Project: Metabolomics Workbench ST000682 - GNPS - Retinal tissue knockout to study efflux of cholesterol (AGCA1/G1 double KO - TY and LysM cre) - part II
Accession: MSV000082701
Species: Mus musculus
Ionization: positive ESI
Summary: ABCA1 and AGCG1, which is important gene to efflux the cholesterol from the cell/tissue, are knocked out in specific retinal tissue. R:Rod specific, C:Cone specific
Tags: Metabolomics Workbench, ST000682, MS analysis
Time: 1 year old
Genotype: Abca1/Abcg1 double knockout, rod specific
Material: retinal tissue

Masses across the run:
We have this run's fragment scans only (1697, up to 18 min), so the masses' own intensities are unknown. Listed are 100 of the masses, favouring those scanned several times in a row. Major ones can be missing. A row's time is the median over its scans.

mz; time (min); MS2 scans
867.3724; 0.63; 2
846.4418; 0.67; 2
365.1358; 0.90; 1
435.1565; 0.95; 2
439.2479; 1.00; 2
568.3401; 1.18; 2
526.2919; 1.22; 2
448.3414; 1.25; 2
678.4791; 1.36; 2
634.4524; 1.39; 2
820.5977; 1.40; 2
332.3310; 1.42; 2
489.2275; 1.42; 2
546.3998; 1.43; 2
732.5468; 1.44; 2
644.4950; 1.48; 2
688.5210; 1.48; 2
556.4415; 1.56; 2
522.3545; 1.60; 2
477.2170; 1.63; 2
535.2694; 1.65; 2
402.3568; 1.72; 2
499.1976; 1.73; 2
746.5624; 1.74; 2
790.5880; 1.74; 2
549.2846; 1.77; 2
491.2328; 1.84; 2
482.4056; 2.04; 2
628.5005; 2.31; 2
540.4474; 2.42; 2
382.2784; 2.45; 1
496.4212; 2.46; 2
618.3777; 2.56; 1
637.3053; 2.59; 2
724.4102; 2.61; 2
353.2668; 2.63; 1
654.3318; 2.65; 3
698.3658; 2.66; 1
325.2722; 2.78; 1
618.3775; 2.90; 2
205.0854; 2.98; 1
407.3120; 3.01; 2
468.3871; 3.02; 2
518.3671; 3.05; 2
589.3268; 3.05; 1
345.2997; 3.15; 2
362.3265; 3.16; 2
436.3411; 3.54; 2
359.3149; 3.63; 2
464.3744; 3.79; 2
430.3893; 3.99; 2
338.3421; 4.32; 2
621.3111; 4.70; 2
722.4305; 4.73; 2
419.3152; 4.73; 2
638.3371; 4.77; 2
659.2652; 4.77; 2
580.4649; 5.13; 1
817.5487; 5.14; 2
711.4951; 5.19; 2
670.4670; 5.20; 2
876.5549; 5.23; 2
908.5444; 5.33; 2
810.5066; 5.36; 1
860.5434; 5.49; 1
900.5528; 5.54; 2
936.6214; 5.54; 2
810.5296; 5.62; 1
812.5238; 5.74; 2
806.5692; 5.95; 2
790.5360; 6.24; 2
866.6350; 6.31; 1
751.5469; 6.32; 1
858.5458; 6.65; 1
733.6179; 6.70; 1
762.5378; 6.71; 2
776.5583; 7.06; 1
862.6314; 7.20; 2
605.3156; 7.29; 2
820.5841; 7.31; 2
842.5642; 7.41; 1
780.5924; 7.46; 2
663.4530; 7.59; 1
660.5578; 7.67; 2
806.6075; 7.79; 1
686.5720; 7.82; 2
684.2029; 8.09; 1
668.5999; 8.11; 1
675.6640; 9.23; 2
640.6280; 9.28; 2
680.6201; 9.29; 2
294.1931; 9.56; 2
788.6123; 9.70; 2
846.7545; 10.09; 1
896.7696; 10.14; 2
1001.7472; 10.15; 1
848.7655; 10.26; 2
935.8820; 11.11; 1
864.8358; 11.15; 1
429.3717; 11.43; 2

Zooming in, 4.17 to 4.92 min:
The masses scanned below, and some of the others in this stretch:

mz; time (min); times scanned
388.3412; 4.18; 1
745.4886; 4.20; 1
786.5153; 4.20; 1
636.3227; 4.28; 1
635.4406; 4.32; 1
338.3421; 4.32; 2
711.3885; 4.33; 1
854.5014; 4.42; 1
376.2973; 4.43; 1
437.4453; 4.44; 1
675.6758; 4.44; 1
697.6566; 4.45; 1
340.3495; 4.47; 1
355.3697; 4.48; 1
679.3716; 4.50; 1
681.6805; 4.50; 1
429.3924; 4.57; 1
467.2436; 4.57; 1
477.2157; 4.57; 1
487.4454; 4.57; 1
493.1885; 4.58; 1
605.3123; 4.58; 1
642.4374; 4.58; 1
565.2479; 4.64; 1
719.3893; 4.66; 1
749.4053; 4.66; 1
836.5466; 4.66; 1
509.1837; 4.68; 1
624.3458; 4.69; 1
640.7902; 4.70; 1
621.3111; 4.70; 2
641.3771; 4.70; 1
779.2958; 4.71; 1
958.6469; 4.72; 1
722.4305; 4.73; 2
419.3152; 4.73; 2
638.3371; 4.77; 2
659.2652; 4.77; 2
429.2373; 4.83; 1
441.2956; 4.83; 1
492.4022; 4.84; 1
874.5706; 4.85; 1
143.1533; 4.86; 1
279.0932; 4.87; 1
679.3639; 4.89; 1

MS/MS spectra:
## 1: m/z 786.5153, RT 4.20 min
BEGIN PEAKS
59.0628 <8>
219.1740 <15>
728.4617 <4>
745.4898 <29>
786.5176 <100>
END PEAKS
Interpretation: Best ion formula, uncertain: C46H68N5O6+. This ion alone may not settle the call. (p = 0.84)

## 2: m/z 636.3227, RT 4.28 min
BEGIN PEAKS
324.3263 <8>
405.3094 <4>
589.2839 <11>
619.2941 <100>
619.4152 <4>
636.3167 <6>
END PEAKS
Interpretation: Precursor loses NH3 to 619.2941. Ranked ion formulas (unconfirmed): C29H50NO14+, score 0.61. The first would be C29H46O14 as [M+NH4]+. If C29H50NO14+: assigned ions: 619.2941 C29H47O14+, 589.2839 C28H45O13+, 324.3263 C21H42NO+. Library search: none.

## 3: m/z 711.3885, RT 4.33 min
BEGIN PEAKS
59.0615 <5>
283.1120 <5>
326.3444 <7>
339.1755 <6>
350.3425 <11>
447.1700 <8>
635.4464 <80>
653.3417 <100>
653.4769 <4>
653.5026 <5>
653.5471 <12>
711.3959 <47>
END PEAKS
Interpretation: Formula: undetermined. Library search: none.

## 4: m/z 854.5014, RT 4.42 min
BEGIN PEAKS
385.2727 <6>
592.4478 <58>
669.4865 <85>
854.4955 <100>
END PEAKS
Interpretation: Likely the lipid PS 42:11 (C48H72NO10P, [M+H]+). (p = 0.85)

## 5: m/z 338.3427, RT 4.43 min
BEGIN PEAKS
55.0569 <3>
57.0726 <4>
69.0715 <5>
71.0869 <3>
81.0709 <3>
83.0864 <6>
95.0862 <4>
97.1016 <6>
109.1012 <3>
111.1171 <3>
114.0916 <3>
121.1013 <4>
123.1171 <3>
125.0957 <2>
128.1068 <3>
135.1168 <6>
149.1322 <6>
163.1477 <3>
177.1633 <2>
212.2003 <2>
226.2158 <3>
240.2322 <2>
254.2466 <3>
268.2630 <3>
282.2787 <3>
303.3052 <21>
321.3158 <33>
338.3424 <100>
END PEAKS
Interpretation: Ion formula C22H44NO+; adduct and structure open. (p = 1.00) Likely class: Fatty Acyls.

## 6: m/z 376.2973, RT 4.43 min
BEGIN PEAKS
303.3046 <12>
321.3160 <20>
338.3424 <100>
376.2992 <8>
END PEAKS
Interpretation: Ion formula C22H43KNO+; adduct and structure open. This ion alone may not settle the call. Some main peaks are unassigned, so the spectrum may be mixed.

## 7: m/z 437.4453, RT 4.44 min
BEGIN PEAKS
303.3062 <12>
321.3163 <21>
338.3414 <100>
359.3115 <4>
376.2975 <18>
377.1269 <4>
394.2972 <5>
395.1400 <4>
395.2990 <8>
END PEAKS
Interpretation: Ranked ion formulas (unconfirmed): C28H57N2O+, score 0.22. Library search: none.

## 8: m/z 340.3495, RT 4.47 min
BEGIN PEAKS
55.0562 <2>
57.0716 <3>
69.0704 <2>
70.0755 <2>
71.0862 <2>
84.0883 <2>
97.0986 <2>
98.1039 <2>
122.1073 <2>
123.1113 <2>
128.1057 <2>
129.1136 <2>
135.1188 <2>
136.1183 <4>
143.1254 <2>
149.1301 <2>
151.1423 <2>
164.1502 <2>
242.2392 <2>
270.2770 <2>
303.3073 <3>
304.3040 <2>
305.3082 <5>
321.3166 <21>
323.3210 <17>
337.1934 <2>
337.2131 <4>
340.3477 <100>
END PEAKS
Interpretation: Fragments with one fitting formula: 71.0862 C5H11+, 69.0704 C5H9+. Formula: undetermined. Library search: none.

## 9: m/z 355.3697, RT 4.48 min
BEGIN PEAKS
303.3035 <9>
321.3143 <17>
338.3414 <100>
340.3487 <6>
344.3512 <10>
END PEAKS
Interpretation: Precursor loses NH3 to 338.3414. Best ion formula, uncertain: C22H47N2O+. (p = 0.81)

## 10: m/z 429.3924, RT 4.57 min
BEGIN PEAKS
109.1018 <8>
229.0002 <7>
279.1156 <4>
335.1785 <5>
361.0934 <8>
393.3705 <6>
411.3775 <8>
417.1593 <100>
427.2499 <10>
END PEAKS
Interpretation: Assigned product ions: 393.3705 C26H49O2+, 109.1018 C8H13+. Best ion formula, uncertain: C26H53O4+. Some main peaks are unassigned, so the spectrum may be mixed.

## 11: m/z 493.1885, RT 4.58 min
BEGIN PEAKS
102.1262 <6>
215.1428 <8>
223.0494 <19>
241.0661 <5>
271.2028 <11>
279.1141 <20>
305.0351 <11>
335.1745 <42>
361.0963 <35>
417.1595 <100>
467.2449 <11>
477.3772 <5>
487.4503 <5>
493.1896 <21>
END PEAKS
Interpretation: Best ion formula, uncertain: C25H35O6P2+. May be an in-source fragment. (p = 0.72)

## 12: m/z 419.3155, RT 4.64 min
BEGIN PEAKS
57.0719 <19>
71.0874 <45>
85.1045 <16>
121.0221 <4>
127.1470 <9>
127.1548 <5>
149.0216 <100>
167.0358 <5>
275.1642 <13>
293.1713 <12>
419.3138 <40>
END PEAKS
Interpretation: Ion formula C26H43O4+; adduct and structure open. This scan alone may not settle the call. Some main peaks are unassigned, so the spectrum may be mixed.

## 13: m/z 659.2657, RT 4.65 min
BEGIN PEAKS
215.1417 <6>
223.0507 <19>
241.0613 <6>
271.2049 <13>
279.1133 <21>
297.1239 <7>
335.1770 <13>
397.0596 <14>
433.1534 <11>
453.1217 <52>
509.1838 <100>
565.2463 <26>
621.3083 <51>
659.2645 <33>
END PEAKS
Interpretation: Best ion formula, uncertain: C33H50KO7P2+. (p = 0.58).
Possible structures for C33H50O7P2 [M+K]+ (probability):
- 21% CC(C)(C)c1ccc(OP2OCC3(CO2)COP(=O)(Oc2ccc(C(C)(C)C)cc2C(C)(C)C)OC3)c(C(C)(C)C)c1
- 4% CC(C)(C)c1ccc(OP2(=O)OCC3(CO2)COP(=O)(c2ccc(C(C)(C)C)cc2C(C)(C)C)OC3)c(C(C)(C)C)c1 (in silico)
- 75% none of these

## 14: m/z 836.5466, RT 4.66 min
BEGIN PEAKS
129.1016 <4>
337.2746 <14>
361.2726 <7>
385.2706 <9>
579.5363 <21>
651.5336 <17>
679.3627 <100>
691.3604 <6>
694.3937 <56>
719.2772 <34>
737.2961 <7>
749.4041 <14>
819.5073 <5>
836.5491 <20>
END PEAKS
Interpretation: Best ion formula, uncertain: C46H79NO10P+. This scan alone may not settle the call. (p = 0.70)

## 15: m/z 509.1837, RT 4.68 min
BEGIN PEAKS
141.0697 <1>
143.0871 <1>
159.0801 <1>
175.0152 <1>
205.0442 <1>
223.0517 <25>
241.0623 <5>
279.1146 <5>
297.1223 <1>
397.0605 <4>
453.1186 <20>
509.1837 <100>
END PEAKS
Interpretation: Reads as metal adduct ion. (p = 0.66)

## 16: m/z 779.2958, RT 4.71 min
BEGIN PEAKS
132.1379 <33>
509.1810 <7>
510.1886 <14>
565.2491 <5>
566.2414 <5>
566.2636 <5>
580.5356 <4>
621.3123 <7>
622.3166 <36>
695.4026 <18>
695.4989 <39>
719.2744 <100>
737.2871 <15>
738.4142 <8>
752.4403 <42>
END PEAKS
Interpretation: Precursor loses C2H2O to 737.2871, C2H4O2 to 719.2744. Fragments with one fitting formula: 132.1379 C7H18NO+. Formula: undetermined. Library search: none.

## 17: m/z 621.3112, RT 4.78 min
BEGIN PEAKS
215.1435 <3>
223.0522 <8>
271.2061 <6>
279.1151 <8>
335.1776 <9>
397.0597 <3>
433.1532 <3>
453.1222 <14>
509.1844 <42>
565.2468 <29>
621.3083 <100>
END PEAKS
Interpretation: Likely formula C33H50O7P2 ([M+H]+, ion C33H51O7P2+). (p = 0.94) Likely class: Benzene and substituted derivatives.

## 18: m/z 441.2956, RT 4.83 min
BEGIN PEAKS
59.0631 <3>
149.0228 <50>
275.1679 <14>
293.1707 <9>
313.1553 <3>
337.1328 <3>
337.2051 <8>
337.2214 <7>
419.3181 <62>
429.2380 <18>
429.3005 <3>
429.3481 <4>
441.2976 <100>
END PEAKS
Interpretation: Ion formula C26H42NaO4+; adduct and structure open. This ion alone may not settle the call.

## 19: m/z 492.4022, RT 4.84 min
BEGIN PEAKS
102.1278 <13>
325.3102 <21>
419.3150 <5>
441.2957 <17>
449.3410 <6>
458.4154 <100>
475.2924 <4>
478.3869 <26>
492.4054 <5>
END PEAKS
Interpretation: Precursor loses H2S to 458.4154. Fragments with one fitting formula: 102.1278 C6H16N+. Formula: undetermined. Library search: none.

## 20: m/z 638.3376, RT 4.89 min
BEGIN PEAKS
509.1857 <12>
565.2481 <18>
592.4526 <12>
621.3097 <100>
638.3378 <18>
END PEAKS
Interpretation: Elutes with scan 17, and together they fit one molecule, C33H50O7P2, as [M+H]+ there and [M+NH4]+ here. That would make the ion C33H54NO7P2+.
Possible structures for C33H50O7P2 [M+NH4]+ (probability):
- 39% CC(C)(C)c1ccc(OP2OCC3(CO2)COP(=O)(Oc2ccc(C(C)(C)C)cc2C(C)(C)C)OC3)c(C(C)(C)C)c1
- 61% none of these

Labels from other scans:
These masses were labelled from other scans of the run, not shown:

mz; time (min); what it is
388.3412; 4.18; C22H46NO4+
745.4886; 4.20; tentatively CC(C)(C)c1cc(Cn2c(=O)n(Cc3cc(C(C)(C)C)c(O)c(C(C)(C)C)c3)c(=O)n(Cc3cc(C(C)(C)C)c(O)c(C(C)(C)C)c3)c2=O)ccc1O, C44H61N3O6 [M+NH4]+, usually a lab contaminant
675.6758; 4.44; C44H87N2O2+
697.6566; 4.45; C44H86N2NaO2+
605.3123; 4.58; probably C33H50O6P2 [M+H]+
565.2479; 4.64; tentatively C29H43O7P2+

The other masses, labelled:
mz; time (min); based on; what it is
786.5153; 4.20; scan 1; tentatively C46H68N5O6+
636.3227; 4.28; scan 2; not assigned
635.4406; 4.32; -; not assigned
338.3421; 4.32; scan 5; C22H44NO+
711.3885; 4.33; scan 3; not assigned
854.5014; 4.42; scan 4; likely PS 42:11, C48H72NO10P [M+H]+
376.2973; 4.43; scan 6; probably C22H43KNO+ (the spectrum may be mixed)
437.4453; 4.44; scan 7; not assigned
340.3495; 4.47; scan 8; not assigned
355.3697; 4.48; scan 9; tentatively C22H47N2O+
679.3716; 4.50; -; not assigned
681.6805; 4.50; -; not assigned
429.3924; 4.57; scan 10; tentatively C26H53O4+ (the spectrum may be mixed)
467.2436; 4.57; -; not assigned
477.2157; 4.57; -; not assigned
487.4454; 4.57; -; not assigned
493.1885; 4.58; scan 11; tentatively C25H35O6P2+
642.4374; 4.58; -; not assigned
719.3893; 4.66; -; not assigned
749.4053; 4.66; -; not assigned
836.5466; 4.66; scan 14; tentatively C46H79NO10P+
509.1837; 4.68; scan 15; probably a metal adduct ion
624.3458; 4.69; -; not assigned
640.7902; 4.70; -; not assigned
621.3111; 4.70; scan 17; probably C33H50O7P2 [M+H]+
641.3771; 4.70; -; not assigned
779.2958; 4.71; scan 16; not assigned
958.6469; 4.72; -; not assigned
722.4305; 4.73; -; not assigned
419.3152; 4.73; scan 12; probably C26H43O4+ (the spectrum may be mixed)
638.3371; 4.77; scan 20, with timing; probably [M+NH4]+ of the molecule that gives 621.3111 (C33H50O7P2)
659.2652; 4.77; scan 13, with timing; probably [M+K]+ of the molecule that gives 621.3111 (C33H50O7P2)
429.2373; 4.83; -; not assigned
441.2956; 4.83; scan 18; probably C26H42NaO4+
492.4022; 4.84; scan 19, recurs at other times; not assigned (perhaps background, or a peak's tail)
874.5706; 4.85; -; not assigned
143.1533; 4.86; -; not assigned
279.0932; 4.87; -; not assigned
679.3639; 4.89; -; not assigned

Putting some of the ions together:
- At 4.70 min, 3 masses probably come from one molecule, C33H50O7P2: 621.3111 [M+H]+, 638.3371 [M+NH4]+ and 659.2652 [M+K]+.